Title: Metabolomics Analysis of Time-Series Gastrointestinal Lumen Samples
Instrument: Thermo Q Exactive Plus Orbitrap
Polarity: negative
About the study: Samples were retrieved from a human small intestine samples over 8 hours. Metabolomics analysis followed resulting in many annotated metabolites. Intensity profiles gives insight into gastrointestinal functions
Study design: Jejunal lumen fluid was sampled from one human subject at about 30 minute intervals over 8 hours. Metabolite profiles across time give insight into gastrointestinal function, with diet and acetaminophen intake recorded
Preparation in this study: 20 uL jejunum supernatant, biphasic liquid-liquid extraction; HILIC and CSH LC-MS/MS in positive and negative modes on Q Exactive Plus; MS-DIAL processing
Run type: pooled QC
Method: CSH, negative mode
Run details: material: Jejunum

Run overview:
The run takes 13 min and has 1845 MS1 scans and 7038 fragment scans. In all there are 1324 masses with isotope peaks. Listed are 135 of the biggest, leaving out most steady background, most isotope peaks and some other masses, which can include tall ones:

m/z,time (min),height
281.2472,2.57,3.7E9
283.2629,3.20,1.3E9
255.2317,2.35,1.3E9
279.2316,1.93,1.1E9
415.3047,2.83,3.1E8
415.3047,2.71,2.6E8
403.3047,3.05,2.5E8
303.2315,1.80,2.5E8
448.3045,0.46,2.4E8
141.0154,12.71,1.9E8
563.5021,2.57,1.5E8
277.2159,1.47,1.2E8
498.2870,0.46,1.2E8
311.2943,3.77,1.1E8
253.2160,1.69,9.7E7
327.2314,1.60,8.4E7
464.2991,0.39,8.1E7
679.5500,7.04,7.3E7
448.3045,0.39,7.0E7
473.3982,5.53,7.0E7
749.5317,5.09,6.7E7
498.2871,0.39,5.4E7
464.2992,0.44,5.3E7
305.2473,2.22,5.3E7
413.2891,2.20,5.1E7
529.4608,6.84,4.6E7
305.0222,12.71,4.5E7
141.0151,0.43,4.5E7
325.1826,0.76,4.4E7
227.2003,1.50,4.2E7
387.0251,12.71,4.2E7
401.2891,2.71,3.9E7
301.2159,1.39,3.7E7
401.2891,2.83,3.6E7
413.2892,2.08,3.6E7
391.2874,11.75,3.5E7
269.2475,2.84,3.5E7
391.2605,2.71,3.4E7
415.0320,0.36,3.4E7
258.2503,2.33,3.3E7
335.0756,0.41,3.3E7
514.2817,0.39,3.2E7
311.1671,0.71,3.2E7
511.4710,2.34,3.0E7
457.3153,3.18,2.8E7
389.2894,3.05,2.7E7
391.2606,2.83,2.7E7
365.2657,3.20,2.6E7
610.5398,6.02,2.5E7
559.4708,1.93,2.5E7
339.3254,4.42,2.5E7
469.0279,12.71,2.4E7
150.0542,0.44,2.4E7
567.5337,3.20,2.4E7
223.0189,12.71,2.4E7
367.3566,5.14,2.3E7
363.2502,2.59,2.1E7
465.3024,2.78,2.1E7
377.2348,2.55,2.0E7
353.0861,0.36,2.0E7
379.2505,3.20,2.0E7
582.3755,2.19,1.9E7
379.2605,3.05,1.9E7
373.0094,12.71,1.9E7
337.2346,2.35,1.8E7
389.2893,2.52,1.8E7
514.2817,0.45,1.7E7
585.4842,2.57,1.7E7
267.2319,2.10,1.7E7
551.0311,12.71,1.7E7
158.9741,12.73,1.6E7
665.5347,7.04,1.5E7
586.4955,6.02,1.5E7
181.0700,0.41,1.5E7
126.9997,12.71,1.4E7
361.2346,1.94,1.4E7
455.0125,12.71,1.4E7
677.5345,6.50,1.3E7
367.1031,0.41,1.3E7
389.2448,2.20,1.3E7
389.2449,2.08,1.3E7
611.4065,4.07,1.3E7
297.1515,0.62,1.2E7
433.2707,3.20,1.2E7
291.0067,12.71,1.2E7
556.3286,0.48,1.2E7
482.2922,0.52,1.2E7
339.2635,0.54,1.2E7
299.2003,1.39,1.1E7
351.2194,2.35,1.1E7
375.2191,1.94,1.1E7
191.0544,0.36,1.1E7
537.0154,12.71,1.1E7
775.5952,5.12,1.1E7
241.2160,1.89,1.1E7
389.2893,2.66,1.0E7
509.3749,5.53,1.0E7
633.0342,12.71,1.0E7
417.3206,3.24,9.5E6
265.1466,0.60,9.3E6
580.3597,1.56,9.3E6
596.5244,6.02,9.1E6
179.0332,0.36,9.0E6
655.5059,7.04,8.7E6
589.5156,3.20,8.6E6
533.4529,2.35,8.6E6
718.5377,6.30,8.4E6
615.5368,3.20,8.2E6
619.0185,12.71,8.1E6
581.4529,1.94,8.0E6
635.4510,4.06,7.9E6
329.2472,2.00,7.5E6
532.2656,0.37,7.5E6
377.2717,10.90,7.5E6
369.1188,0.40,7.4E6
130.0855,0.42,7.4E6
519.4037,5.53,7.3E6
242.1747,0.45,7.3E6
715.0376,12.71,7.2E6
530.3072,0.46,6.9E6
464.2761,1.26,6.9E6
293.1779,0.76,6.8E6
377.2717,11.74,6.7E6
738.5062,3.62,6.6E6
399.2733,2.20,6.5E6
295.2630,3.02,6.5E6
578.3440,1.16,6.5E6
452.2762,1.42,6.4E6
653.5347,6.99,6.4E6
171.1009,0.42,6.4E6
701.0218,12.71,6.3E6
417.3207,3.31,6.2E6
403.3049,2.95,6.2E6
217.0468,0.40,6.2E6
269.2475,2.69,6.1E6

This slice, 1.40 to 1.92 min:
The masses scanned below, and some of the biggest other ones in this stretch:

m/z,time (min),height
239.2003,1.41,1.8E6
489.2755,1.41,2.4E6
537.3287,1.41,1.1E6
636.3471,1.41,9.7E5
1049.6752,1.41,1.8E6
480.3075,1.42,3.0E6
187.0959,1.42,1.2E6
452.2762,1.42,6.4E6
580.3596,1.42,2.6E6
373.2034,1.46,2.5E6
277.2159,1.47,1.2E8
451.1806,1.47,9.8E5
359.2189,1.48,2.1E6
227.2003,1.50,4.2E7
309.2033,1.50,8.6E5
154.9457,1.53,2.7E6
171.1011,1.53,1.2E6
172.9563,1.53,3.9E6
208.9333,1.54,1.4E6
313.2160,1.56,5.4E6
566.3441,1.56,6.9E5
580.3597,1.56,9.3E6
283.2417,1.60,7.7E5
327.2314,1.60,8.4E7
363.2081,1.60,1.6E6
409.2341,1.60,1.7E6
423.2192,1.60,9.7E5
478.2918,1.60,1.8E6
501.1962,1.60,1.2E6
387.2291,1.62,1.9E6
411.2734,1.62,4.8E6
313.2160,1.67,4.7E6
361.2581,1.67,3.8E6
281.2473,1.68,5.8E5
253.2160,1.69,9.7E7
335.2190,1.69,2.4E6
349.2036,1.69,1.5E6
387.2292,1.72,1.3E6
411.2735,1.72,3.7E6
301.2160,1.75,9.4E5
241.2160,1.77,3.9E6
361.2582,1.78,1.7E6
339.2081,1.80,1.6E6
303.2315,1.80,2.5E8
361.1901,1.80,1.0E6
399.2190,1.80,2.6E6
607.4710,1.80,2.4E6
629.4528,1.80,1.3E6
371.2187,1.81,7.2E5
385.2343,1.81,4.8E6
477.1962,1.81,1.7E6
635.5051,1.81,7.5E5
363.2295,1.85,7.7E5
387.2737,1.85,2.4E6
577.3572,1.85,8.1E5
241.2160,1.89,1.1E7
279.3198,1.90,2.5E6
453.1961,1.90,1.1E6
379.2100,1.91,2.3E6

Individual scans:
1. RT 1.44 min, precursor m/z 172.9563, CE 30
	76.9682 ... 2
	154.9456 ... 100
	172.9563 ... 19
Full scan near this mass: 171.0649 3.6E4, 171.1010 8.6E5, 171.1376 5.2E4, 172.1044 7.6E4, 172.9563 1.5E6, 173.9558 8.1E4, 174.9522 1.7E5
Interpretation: Composition C7H3Cl2O-; not identified further. May be an in-source fragment.

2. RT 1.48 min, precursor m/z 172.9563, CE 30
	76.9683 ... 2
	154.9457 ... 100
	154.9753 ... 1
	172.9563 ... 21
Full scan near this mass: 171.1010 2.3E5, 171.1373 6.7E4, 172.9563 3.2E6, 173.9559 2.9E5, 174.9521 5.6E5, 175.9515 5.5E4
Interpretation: Composition C7H3Cl2O-; not identified further. May be an in-source fragment.

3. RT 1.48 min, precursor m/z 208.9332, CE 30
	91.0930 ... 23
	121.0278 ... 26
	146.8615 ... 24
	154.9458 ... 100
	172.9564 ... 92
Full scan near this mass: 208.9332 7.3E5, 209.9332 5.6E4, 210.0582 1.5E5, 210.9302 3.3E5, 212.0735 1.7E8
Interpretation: Tentative composition C7H4Cl3O-.
Fragment ions:
  172.9564 C7H3Cl2O- loss of HCl

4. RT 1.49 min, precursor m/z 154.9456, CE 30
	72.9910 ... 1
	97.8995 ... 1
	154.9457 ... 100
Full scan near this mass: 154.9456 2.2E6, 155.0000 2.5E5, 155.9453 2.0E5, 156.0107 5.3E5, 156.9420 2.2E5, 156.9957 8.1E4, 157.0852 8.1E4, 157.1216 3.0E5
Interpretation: Tentative composition C7HCl2-. May be an in-source fragment.

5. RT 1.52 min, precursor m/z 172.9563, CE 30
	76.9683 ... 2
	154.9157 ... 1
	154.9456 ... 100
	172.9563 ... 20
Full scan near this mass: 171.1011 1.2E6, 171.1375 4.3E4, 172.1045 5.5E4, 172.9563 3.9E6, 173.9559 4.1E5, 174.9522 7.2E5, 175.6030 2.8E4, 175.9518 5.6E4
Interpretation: Tentative composition C7H3Cl2O-. May be an in-source fragment.

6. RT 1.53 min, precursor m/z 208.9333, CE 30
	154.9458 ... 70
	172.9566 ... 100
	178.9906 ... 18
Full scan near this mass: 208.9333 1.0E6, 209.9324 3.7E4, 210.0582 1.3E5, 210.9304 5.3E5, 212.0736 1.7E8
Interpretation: Tentative composition C7H4Cl3O-.
Fragment ions:
  172.9566 C7H3Cl2O- loss of HCl

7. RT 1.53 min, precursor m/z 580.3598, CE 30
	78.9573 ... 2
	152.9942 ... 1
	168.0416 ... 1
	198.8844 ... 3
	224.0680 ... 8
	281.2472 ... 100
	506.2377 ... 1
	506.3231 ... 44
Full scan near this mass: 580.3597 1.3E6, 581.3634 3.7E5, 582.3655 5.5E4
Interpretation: Composition C28H55NO9P-; not identified further. Class: Glycerophospholipids.
Fragment ions:
  506.3231 C25H49NO7P- loss of C3H6O2
  281.2472 C18H33O2-
  224.0680 C7H15NO5P-

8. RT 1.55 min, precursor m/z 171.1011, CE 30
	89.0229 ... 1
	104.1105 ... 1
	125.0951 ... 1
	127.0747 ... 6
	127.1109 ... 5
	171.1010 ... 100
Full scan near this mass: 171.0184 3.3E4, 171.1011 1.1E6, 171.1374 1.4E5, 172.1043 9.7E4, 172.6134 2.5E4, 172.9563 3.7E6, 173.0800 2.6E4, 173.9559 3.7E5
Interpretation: Tentative composition C9H15O3-.

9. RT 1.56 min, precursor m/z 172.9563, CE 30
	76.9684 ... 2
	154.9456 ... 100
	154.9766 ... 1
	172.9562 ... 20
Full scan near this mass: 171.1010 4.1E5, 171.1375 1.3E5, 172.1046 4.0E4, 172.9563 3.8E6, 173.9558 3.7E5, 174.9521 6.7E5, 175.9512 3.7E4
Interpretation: Tentative composition C7H3Cl2O-. May be an in-source fragment.

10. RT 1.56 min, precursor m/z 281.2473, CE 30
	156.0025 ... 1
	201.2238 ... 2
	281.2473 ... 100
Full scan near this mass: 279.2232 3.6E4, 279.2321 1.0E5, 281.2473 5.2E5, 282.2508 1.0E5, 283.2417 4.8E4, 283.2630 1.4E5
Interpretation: Tentative composition C18H33O2-. A better scan would help confirm this.

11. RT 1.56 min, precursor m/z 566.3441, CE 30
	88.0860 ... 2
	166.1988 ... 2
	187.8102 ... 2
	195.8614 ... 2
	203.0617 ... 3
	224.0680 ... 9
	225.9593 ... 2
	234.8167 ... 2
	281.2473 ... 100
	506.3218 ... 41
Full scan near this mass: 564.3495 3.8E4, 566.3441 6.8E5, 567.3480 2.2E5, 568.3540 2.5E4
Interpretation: LPC 18:1, C26H52NO7P, [M+HCOO]-; lysophosphatidylcholine by its class-specific fragments. Double-bond position and branching are not determined.
Fragment ions:
  506.3218 C25H49NO7P- loss of C2H4O2
  281.2473 C18H33O2-
  224.0680 C7H15NO5P-

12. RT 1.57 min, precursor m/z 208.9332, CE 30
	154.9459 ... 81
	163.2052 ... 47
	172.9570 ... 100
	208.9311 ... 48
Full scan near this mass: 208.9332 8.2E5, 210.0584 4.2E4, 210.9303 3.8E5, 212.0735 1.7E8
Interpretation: Tentative composition C7H4Cl3O-. A better scan would help confirm this.

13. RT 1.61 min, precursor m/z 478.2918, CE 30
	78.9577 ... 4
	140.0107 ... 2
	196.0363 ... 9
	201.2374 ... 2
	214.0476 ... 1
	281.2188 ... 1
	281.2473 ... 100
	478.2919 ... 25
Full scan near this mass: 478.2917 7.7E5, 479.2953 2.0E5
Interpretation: Lipid: LPE 18:1 (C23H46NO7P, [M-H]-).
Fragment ions:
  478.2919 C23H45NO7P- (precursor)
  281.2473 C18H33O2-
  196.0363 C5H11NO5P-

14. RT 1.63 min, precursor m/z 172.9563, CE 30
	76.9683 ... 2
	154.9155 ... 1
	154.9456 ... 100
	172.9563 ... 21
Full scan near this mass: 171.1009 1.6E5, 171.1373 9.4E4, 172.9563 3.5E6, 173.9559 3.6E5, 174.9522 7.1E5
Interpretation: Composition C7H3Cl2O-; not identified further. May be an in-source fragment.

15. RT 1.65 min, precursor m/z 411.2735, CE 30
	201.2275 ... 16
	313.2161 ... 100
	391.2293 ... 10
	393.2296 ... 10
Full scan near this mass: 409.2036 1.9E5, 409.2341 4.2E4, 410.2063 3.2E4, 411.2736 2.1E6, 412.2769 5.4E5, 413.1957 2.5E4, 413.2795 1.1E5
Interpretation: Tentative composition C23H39O6-.
Fragment ions:
  313.2161 C21H29O2-

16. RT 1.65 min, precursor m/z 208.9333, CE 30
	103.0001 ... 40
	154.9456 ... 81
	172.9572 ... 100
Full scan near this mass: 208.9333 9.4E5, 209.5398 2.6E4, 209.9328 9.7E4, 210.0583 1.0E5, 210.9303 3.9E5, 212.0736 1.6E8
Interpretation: Composition C7H4Cl3O-; not identified further. A better scan would help confirm this.

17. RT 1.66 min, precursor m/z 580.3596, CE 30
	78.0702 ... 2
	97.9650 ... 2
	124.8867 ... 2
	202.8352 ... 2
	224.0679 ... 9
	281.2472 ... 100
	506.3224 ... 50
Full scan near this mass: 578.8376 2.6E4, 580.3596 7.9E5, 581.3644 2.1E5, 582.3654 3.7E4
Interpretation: Elutes with scan 11, and together they fit one molecule, C26H52NO7P, as [M+HCOO]- there and [M+CH3COO]- here. Tentatively the lipid LPC 18:1 (C26H52NO7P, [M+CH3COO]-).
Fragment ions:
  506.3224 C25H49NO7P- loss of C3H6O2
  281.2472 C18H33O2-
  224.0679 C7H15NO5P-

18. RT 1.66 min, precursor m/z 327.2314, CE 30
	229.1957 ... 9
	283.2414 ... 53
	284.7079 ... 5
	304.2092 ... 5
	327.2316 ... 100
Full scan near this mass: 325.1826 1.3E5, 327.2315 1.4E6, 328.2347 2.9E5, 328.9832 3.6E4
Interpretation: Tentatively the lipid FA 22:6 (C22H32O2, [M-H]-).
Fragment ions:
  327.2316 C22H31O2- (precursor)
  283.2414 C21H31- loss of CO2
  229.1957 C17H25- loss of C5H6O2

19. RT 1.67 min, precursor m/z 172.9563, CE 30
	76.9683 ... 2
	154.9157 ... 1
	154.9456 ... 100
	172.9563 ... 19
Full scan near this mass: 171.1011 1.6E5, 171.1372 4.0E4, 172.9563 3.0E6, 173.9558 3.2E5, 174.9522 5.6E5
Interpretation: Composition C7H3Cl2O-; not identified further. May be an in-source fragment.

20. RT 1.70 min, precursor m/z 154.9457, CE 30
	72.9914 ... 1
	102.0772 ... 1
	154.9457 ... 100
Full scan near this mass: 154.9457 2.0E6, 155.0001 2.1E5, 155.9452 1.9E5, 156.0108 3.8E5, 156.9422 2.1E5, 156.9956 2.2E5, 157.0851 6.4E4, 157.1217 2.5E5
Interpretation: Likely inorganic or metal-containing ion. A better scan would help confirm this.

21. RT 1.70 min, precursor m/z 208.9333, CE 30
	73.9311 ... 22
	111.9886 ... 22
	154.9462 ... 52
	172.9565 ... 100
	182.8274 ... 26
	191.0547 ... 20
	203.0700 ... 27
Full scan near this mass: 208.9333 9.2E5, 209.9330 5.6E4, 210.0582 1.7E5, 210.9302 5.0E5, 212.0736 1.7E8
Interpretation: Composition C7H4Cl3O-; not identified further. A better scan would help confirm this.
Fragment ions:
  172.9565 C7H3Cl2O- loss of HCl

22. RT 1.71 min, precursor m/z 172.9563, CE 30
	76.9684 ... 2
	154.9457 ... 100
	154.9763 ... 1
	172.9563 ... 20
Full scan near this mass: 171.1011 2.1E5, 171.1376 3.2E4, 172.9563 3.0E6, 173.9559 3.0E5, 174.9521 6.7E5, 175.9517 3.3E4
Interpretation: Tentative composition C7H3Cl2O-. May be an in-source fragment.

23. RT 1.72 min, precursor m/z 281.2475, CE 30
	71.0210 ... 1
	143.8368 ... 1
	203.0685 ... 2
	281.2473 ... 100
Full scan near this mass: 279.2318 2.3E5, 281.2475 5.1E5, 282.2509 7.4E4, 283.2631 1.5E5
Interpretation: Tentative composition C18H33O2-. May be an in-source fragment.

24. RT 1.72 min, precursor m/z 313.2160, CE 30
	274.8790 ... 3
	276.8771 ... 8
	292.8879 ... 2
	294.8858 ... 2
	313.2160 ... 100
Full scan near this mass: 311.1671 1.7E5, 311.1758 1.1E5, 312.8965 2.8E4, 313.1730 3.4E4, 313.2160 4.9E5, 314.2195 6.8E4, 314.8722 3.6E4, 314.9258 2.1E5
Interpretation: Tentative composition C21H29O2-. A better scan would help confirm this.

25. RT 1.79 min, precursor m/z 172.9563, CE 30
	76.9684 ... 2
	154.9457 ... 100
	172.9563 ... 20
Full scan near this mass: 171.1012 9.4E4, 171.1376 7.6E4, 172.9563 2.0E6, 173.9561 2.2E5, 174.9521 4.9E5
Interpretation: Composition C7H3Cl2O-; not identified further. May be an in-source fragment.

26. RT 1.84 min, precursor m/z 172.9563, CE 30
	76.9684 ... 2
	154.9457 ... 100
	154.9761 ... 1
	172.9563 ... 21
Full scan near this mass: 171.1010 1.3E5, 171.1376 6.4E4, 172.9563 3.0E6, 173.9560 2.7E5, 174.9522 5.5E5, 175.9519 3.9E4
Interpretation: Composition C7H3Cl2O-; not identified further. May be an in-source fragment.

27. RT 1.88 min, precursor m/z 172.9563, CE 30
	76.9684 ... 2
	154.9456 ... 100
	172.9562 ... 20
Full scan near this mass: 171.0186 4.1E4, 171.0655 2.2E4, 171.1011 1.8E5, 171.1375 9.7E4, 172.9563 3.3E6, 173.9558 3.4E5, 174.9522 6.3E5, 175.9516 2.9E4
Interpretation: Composition C7H3Cl2O-; not identified further. May be an in-source fragment.

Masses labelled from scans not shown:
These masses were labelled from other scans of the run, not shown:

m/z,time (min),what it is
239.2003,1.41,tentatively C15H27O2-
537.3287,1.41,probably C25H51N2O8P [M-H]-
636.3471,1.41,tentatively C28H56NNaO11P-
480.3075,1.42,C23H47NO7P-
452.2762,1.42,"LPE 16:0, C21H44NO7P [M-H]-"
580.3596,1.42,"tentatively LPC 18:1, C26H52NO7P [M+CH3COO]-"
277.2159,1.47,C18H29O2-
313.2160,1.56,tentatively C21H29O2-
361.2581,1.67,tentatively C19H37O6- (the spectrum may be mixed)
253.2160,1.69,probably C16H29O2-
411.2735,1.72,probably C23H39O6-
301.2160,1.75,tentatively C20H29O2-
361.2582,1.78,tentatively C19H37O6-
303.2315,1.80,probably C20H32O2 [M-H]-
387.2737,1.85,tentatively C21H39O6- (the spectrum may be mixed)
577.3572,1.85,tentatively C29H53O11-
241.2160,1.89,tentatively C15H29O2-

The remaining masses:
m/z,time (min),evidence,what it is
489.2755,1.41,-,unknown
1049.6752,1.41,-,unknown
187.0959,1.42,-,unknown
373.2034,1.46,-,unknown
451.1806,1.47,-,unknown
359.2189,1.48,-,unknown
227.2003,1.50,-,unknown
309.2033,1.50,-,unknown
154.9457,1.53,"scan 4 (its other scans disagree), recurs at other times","tentatively C7HCl2- (perhaps background, or a peak's tail)"
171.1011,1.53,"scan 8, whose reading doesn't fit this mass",unknown
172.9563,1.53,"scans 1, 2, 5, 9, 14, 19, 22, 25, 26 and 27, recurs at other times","probably C7H3Cl2O- (perhaps background, or a peak's tail)"
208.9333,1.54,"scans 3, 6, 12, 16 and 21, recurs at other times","tentatively C7H4Cl3O- (perhaps background, or a peak's tail)"
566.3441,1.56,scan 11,"LPC 18:1, C26H52NO7P [M+HCOO]-"
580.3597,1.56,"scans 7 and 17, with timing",probably [M+CH3COO]- of the molecule that gives 566.3441 (LPC 18:1)
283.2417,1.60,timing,probably an in-source fragment of the molecule that gives 327.2314 (tentatively FA 22:6)
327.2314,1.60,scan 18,"tentatively FA 22:6, C22H32O2 [M-H]-"
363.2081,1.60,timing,probably [M+Cl]- of the molecule that gives 327.2314 (tentatively FA 22:6)
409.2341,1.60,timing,probably [M-H+CH3COONa]- of the molecule that gives 327.2314 (tentatively FA 22:6)
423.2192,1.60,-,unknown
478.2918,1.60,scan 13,"LPE 18:1, C23H46NO7P [M-H]-"
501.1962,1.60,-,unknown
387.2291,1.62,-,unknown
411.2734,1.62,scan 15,tentatively C23H39O6-
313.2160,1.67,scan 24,tentatively C21H29O2-
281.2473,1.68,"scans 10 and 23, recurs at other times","tentatively C18H33O2- (perhaps background, or a peak's tail)"
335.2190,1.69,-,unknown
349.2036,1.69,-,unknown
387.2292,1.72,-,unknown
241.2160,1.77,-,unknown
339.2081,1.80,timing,probably [M+Cl]- of the molecule that gives 303.2315 (C20H32O2)
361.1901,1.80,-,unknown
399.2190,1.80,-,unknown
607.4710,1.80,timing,probably [2M-H]- of the molecule that gives 303.2315 (C20H32O2)
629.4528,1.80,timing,probably [2M+Na-2H]- of the molecule that gives 303.2315 (C20H32O2)
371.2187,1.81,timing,probably [M-H+HCOONa]- of the molecule that gives 303.2315 (C20H32O2)
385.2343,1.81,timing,probably [M-H+CH3COONa]- of the molecule that gives 303.2315 (C20H32O2)
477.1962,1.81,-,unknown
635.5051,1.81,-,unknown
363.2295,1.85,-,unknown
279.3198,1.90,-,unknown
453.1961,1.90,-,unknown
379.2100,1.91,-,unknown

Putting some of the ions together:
- At 1.56 min, 2 masses probably come from one molecule, LPC 18:1 (C26H52NO7P): 566.3441 [M+HCOO]- and 580.3597 [M+CH3COO]-.
- At 1.60 min, 4 masses probably come from one molecule, tentatively FA 22:6 (C22H32O2): 327.2314 [M-H]-, 363.2081 [M+Cl]-, 409.2341 [M-H+CH3COONa]- and 283.2417 fragment.
- At 1.80 min, 6 masses probably come from one molecule, C20H32O2: 303.2315 [M-H]-, 339.2081 [M+Cl]-, 371.2187 [M-H+HCOONa]-, 385.2343 [M-H+CH3COONa]-, 607.4710 [2M-H]- and 629.4528 [2M+Na-2H]-.